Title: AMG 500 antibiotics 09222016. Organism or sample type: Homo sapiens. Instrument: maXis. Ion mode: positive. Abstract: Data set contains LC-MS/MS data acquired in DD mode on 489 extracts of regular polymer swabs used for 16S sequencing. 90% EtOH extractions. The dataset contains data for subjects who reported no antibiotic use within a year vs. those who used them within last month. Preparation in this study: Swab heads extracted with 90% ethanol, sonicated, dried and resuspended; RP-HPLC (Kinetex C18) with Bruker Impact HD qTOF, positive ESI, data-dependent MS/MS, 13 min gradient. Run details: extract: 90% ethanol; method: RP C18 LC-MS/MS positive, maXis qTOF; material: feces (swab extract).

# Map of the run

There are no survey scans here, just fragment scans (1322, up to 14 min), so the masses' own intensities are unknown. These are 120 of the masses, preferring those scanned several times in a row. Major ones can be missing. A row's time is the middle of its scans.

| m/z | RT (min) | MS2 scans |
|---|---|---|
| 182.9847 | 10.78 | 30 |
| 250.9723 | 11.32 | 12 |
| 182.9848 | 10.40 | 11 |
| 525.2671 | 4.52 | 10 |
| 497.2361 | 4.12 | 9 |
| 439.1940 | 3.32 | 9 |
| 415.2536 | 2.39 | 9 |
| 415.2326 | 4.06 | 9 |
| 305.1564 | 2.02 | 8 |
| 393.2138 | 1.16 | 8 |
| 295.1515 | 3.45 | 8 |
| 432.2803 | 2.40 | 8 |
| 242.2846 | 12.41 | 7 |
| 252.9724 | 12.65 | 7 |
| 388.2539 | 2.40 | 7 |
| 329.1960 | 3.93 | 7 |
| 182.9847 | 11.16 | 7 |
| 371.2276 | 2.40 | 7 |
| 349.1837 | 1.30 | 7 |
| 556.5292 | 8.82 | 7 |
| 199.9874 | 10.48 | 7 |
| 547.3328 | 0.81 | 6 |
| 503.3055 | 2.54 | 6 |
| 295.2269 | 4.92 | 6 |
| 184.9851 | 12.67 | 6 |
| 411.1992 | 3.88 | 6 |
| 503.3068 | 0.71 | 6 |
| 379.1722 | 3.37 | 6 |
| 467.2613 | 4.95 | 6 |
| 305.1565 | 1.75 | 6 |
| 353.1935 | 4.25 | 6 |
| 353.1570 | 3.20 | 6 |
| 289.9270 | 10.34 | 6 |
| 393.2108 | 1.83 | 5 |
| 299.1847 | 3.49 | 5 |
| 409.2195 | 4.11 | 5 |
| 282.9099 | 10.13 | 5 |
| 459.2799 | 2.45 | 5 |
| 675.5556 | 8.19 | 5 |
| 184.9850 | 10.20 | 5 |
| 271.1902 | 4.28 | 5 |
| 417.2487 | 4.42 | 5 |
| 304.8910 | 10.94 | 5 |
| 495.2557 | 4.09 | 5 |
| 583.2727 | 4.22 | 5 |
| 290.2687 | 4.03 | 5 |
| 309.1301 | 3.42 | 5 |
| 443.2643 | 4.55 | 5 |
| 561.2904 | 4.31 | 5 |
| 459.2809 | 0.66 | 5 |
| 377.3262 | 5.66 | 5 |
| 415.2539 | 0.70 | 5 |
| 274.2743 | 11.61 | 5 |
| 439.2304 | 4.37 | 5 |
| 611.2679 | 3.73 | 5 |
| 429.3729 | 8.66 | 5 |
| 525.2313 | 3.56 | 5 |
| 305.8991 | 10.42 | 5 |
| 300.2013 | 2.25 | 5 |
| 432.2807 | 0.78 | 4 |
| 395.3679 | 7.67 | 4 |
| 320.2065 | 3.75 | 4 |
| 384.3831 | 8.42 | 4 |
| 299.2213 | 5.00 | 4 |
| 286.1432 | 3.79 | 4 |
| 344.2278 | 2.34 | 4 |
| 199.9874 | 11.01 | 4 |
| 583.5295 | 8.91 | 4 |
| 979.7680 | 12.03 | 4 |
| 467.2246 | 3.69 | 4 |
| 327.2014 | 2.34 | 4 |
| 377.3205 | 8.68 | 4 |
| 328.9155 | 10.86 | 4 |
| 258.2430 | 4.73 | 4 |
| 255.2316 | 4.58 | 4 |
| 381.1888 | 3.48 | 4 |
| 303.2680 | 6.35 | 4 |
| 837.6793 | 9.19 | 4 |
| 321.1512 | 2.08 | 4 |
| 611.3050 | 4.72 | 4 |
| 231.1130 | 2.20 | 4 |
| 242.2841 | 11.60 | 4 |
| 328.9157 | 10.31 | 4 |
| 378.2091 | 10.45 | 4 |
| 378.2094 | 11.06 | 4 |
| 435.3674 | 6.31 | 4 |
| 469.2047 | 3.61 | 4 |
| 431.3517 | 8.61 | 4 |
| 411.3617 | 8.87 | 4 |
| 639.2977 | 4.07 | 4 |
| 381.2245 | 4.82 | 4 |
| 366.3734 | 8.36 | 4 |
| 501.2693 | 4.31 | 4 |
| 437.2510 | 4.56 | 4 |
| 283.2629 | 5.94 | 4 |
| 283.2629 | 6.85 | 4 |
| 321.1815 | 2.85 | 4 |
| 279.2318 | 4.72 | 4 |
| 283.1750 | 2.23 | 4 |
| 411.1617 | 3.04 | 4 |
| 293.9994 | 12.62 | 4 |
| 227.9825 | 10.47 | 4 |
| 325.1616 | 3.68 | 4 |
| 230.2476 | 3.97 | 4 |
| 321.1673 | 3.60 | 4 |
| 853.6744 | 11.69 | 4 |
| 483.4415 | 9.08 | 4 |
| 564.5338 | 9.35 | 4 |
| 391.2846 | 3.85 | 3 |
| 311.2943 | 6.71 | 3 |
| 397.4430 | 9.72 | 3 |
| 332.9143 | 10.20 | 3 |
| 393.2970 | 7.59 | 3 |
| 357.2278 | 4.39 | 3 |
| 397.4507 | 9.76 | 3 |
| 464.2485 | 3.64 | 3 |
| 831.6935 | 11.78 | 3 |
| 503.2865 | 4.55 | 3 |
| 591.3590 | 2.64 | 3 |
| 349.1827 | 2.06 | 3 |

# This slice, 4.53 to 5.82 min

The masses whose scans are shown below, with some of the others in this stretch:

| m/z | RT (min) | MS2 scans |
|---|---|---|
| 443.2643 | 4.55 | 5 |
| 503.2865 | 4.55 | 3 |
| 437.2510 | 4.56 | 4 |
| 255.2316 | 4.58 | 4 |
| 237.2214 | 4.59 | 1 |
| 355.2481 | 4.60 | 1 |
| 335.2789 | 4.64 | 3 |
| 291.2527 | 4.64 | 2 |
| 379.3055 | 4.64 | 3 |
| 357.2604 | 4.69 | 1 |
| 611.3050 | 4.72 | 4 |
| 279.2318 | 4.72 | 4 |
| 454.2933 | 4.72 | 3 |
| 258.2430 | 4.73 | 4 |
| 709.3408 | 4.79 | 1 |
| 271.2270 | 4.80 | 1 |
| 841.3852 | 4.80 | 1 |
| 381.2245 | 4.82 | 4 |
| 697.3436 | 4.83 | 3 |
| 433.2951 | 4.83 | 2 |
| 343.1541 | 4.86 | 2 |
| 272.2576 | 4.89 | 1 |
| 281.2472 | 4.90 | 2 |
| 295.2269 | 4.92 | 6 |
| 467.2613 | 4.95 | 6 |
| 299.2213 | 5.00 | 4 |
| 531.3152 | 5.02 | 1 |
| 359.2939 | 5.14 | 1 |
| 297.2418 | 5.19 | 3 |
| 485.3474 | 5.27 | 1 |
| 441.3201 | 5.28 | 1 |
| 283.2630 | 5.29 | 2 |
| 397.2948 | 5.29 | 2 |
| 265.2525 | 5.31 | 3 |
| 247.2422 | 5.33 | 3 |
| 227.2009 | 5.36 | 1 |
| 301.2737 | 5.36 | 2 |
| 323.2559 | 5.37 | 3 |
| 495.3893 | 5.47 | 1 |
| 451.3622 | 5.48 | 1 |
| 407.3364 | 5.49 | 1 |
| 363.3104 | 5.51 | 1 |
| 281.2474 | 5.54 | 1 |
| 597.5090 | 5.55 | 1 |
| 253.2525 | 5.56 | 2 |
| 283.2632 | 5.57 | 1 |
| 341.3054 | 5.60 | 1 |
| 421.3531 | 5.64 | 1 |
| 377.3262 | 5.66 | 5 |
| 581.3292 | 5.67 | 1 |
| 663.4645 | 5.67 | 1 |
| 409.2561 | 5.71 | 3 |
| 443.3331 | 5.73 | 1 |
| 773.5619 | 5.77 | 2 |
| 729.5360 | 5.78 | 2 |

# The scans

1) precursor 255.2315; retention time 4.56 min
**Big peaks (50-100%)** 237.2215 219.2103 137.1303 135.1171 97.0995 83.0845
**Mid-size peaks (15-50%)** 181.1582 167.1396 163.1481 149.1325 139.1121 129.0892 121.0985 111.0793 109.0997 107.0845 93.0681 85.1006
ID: Losses from the precursor: 2 H2O to 219.2103. Ion formula C16H31O2+; adduct and structure open. A better scan would help confirm this.

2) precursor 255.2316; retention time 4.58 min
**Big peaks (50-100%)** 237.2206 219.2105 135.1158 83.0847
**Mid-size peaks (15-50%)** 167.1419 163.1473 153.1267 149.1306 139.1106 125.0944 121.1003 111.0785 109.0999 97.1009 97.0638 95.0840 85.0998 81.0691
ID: Losses from the precursor: H2O to 237.2206, 2 H2O to 219.2105. Ion formula C16H31O2+; adduct and structure open.

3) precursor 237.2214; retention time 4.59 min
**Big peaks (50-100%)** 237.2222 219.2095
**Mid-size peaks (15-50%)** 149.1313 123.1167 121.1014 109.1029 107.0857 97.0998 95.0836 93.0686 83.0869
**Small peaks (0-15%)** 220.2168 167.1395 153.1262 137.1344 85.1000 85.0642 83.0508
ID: Losses from the precursor: H2O to 219.2095. Low-mass fragments fit 149.1313 C11H17+, 123.1167 C9H15+, 85.1000 C6H13+, 85.0642 C5H9O+.

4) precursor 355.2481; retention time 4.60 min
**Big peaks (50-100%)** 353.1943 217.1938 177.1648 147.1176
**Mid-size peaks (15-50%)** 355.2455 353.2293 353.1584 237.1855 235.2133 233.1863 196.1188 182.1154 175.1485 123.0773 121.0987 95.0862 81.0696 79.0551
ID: Low-mass fragments fit 81.0696 C6H9+.

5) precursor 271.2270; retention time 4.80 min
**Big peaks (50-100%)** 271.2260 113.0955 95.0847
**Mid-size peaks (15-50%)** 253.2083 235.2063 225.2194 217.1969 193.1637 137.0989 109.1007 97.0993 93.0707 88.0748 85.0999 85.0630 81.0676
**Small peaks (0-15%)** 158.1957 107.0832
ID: Losses from the precursor: CH2O2 to 225.2194. Assigned product ions: 225.2194 C15H29O+, 113.0955 C7H13O+, 95.0847 C7H11+, 85.0999 C6H13+. Tentative composition C16H31O3+.

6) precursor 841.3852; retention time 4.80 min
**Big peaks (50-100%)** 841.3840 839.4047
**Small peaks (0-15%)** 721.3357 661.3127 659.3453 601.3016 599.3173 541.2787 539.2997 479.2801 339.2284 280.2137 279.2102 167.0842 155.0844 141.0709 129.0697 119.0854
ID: Low-mass fragments fit 155.0844 C12H11+, 129.0697 C10H9+, 119.0854 C9H11+.

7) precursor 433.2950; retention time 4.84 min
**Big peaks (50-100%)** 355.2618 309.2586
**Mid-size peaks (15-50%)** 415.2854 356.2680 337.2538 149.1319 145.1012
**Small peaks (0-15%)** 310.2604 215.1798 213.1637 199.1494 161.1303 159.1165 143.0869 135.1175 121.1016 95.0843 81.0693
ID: Low-mass fragments fit 159.1165 C12H15+, 149.1319 C11H17+, 95.0843 C7H11+, 81.0693 C6H9+.

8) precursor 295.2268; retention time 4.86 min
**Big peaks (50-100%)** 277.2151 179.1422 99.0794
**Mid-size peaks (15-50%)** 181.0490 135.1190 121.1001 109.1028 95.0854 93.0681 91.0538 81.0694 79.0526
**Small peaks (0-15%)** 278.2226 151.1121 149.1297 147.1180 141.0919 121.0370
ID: Fragments: 277.2151 C18H29O2+, 179.1422 C12H19O+, 99.0794 C6H11O+. Ion formula C18H31O3+; adduct and structure open.

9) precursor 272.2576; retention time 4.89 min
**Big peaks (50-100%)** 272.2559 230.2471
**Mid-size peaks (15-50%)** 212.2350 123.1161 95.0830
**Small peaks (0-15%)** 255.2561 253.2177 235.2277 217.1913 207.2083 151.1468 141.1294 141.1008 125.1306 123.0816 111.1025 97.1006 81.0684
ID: Fragment formulas: 230.2471 C14H32NO+, 123.1161 C9H15+. Ion formula C16H34NO2+; adduct and structure open.

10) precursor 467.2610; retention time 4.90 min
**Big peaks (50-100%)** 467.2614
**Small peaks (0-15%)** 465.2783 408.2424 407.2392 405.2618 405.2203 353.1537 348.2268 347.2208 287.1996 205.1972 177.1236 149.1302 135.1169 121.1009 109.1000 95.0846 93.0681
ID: Fragment formulas: 347.2208 C21H31O4+, 95.0846 C7H11+. Ion C23H40NaO8+, likely [M+Na]+ of C23H40O8; structure open.

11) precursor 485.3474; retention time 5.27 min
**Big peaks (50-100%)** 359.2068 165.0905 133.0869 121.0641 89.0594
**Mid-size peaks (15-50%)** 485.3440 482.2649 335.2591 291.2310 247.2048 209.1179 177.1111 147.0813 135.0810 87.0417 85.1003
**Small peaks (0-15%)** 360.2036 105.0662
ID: Ion C27H49O7+, likely [M+H]+ of C27H48O7; structure open. A better scan would help confirm this.
Candidates for C27H48O7 [M+H]+, with the chance of each: CCCCCCC(C)(C)c1ccc(OCCOCCOCCOCCOCCOCCO)cc1, p=0.18; CCCCCCCCCc1ccc(OCCOCCOCCOCCOCCOCCO)cc1, p=0.04; something else, p=0.78

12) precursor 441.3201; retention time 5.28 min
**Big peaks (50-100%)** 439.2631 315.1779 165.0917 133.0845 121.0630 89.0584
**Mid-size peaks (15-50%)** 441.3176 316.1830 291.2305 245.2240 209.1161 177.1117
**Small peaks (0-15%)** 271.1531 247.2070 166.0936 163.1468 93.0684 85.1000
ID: Assigned product ions: 315.1779 C16H27O6+, 291.2305 C19H31O2+, 245.2240 C18H29+, 209.1161 C12H17O3+, 93.0684 C7H9+, 85.1000 C6H13+. Ion C25H45O6+, likely [M+H]+ of C25H44O6; structure open. Class: Benzene and substituted derivatives.
Candidates for C25H44O6 [M+H]+, with the chance of each: CCCCCCC(C)(C)c1ccc(OCCOCCOCCOCCOCCO)cc1, p=0.23; CCCCCCCCCc1ccc(OCCOCCOCCOCCOCCO)cc1, p=0.22; something else, p=0.55

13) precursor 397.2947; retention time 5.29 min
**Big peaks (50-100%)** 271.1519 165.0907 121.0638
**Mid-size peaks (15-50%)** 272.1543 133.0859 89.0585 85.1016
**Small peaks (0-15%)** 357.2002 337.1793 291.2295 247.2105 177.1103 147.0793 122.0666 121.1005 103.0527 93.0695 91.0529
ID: Assigned ions: 271.1519 C14H23O5+, 165.0907 C10H13O2+, 121.0638 C8H9O+, 85.1016 C6H13+. Ion C23H41O5+, likely [M+H]+ of C23H40O5; structure open.
Candidates for C23H40O5 [M+H]+, with the chance of each: CCCCCCC(C)(C)c1ccc(OCCOCCOCCOCCO)cc1, p=0.25; nonoxynol 4, CCCCCCCCCc1ccc(OCCOCCOCCOCCO)cc1, p=0.19; something else, p=0.56

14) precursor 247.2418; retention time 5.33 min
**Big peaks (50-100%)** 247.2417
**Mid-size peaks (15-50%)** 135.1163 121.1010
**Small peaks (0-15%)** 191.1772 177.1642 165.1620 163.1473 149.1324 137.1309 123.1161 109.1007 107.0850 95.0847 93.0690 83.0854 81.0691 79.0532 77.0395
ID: Fragments: 135.1163 C10H15+, 121.1010 C9H13+, 93.0690 C7H9+, 81.0691 C6H9+. Ion formula C18H31+; adduct and structure open.

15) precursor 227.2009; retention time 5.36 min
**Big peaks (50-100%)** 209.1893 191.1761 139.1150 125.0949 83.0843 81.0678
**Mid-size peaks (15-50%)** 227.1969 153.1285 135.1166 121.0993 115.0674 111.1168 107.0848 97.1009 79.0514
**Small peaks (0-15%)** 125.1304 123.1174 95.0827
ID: Losses from the precursor: H2O to 209.1893. Assigned product ions: 209.1893 C14H25O+, 125.0949 C8H13O+, 111.1168 C8H15+, 107.0848 C8H11+, 97.1009 C7H13+, 83.0843 C6H11+. Ion formula C14H27O2+; adduct and structure open.

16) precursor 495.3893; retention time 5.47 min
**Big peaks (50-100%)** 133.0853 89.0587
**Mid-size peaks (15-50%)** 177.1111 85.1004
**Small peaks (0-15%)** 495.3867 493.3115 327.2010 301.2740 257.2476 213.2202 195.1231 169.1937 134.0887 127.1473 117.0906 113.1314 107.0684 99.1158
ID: Tentatively Dodecylheptaglycol, CCCCCCCCCCCCOCCOCCOCCOCCOCCOCCOCCO or a related isomer (C26H54O8, [M+H]+). Class: Organooxygen compounds.
Candidates for C26H54O8 [M+H]+, with the chance of each: Dodecylheptaglycol, CCCCCCCCCCCCOCCOCCOCCOCCOCCOCCOCCO, p=0.38; something else, p=0.62

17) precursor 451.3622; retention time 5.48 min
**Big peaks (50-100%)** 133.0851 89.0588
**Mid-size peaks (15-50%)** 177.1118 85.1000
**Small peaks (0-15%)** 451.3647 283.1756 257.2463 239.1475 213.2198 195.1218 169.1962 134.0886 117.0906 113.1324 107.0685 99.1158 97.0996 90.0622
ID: Tentatively Hexaethylene glycol monododecyl ether, CCCCCCCCCCCCOCCOCCOCCOCCOCCOCCO or a related isomer (C24H50O7, [M+H]+). Class: Organooxygen compounds.

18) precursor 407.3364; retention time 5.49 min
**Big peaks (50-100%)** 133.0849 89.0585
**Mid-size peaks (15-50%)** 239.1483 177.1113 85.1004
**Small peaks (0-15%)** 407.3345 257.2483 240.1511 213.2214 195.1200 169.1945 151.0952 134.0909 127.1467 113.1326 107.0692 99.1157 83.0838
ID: Assigned ions: 239.1483 C10H23O6+, 169.1945 C12H25+, 151.0952 C6H15O4+, 85.1004 C6H13+. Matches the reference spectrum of Laureth-5. Formula C22H46O6, ion [M+H]+, structure O(CCO)CCOCCOCCOCCOCCCCCCCCCCCC. Branching and double-bond position are not determined by this spectrum. Compound class: Organooxygen compounds.

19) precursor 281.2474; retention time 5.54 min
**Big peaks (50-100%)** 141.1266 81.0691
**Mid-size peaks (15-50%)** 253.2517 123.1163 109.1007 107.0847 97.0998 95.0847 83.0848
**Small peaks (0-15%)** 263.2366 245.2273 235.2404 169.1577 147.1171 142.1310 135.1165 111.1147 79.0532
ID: Assigned product ions: 141.1266 C9H17O+, 123.1163 C9H15+, 95.0847 C7H11+, 81.0691 C6H9+. Ion formula C18H33O2+; adduct and structure open.

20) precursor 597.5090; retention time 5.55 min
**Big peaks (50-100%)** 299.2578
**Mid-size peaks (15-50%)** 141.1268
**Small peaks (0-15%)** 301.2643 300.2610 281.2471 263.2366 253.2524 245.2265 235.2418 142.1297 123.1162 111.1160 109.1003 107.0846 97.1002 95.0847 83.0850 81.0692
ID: Peaks explained: 281.2471 C18H33O2+, 141.1268 C9H17O+, 123.1162 C9H15+, 81.0692 C6H9+. Ion formula C36H69O6+; adduct and structure open.

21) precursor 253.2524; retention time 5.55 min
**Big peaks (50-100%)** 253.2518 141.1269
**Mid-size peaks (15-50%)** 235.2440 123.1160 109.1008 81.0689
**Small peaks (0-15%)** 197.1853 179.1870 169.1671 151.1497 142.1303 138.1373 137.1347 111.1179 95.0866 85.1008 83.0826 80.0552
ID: Fragments: 141.1269 C9H17O+, 123.1160 C9H15+, 109.1008 C8H13+, 81.0689 C6H9+. Ion C17H33O+, likely [M+H]+ of C17H32O; structure open.

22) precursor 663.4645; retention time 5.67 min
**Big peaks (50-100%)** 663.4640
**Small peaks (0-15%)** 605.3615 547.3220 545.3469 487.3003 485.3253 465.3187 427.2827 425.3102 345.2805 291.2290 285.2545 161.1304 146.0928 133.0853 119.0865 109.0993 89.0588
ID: Low-mass fragments fit 133.0853 C6H13O3+, 89.0588 C4H9O2+. Commonly read as 133.0853 (polyethylene glycol unit), 89.0588 (polyethylene glycol unit), though other structures fit.

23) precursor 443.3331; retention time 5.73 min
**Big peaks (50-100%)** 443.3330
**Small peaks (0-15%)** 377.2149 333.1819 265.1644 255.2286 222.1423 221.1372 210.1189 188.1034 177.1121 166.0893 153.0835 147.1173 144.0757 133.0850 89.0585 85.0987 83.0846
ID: Ion C23H48NaO6+, likely [M+Na]+ of C23H48O6; structure open. Class: Organooxygen compounds. This ion alone may not settle the call.

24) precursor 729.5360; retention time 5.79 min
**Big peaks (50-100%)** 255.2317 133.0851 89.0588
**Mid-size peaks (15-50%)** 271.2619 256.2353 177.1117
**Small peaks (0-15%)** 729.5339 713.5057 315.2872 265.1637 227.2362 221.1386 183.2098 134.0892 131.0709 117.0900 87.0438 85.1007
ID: Assigned product ions: 133.0851 C6H13O3+, 89.0588 C4H9O2+. Ion C37H77O13+, likely [M+H]+ of C37H76O13; structure open. Class: Organooxygen compounds.

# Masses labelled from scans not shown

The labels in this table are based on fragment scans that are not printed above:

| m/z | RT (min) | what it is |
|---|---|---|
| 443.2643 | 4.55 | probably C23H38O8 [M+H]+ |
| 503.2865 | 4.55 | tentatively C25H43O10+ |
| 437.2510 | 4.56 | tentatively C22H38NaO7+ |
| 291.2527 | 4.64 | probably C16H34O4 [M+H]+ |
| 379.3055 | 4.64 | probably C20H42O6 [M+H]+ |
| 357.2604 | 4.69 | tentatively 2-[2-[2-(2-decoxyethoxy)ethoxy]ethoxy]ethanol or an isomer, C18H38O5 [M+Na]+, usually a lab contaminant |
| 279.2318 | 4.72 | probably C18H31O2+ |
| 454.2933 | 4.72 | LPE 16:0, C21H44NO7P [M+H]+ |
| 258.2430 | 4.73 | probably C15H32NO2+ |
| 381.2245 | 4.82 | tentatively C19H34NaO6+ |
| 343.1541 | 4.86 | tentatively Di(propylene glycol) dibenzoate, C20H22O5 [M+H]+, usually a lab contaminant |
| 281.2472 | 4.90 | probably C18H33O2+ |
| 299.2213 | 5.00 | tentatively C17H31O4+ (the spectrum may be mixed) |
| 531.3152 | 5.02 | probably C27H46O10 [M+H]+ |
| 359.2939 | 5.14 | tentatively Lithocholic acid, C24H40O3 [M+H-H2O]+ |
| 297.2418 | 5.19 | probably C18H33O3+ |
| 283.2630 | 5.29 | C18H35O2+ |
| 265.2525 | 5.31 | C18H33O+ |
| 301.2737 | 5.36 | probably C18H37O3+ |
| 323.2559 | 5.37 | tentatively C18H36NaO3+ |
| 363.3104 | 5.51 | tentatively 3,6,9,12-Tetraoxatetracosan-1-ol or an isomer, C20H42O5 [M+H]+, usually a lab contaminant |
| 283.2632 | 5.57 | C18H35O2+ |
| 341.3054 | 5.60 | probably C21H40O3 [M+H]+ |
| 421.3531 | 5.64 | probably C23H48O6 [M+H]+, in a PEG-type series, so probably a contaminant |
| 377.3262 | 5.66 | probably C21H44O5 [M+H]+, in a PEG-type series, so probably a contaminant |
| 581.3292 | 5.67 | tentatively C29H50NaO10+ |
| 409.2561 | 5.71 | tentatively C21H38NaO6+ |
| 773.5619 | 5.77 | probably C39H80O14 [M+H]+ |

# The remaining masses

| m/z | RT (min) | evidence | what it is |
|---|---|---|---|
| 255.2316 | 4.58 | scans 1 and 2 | probably C16H31O2+ |
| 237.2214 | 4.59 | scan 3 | unassigned |
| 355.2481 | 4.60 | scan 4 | unassigned |
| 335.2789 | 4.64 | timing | probably [M+H]+ of the molecule that gives 357.2604 (C18H38O5), usually a lab contaminant |
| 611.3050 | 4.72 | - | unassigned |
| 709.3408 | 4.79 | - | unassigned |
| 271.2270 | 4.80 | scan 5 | tentatively C16H31O3+ |
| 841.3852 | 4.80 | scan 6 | unassigned |
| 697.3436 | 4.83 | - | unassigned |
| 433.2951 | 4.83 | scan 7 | unassigned |
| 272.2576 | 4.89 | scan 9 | C16H34NO2+ |
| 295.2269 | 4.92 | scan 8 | C18H31O3+ |
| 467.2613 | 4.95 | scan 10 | probably C23H40O8 [M+Na]+ |
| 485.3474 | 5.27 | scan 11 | probably C27H48O7 [M+H]+ |
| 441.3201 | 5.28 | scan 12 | probably C25H44O6 [M+H]+ |
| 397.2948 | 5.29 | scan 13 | probably C23H40O5 [M+H]+ |
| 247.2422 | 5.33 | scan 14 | C18H31+ |
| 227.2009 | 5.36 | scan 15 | probably C14H27O2+ |
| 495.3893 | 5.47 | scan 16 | tentatively Dodecylheptaglycol or an isomer, C26H54O8 [M+H]+, usually a lab contaminant |
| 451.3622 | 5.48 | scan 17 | tentatively Hexaethylene glycol monododecyl ether or an isomer, C24H50O7 [M+H]+, usually a lab contaminant |
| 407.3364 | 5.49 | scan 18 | putatively Laureth-5 or an isomer, C22H46O6 [M+H]+, usually a lab contaminant |
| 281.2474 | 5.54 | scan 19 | C18H33O2+ |
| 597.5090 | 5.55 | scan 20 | probably C36H69O6+ |
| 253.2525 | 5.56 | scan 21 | probably C17H32O [M+H]+ |
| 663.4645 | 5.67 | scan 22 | unassigned |
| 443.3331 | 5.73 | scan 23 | probably C23H48O6 [M+Na]+ |
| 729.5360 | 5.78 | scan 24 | probably C37H76O13 [M+H]+ |

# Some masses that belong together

- At 4.69 min, 2 masses probably come from one molecule, tentatively 2-[2-[2-(2-decoxyethoxy)ethoxy]ethoxy]ethanol or an isomer (C18H38O5), usually a lab contaminant: 357.2604 [M+Na]+ and 335.2789 [M+H]+.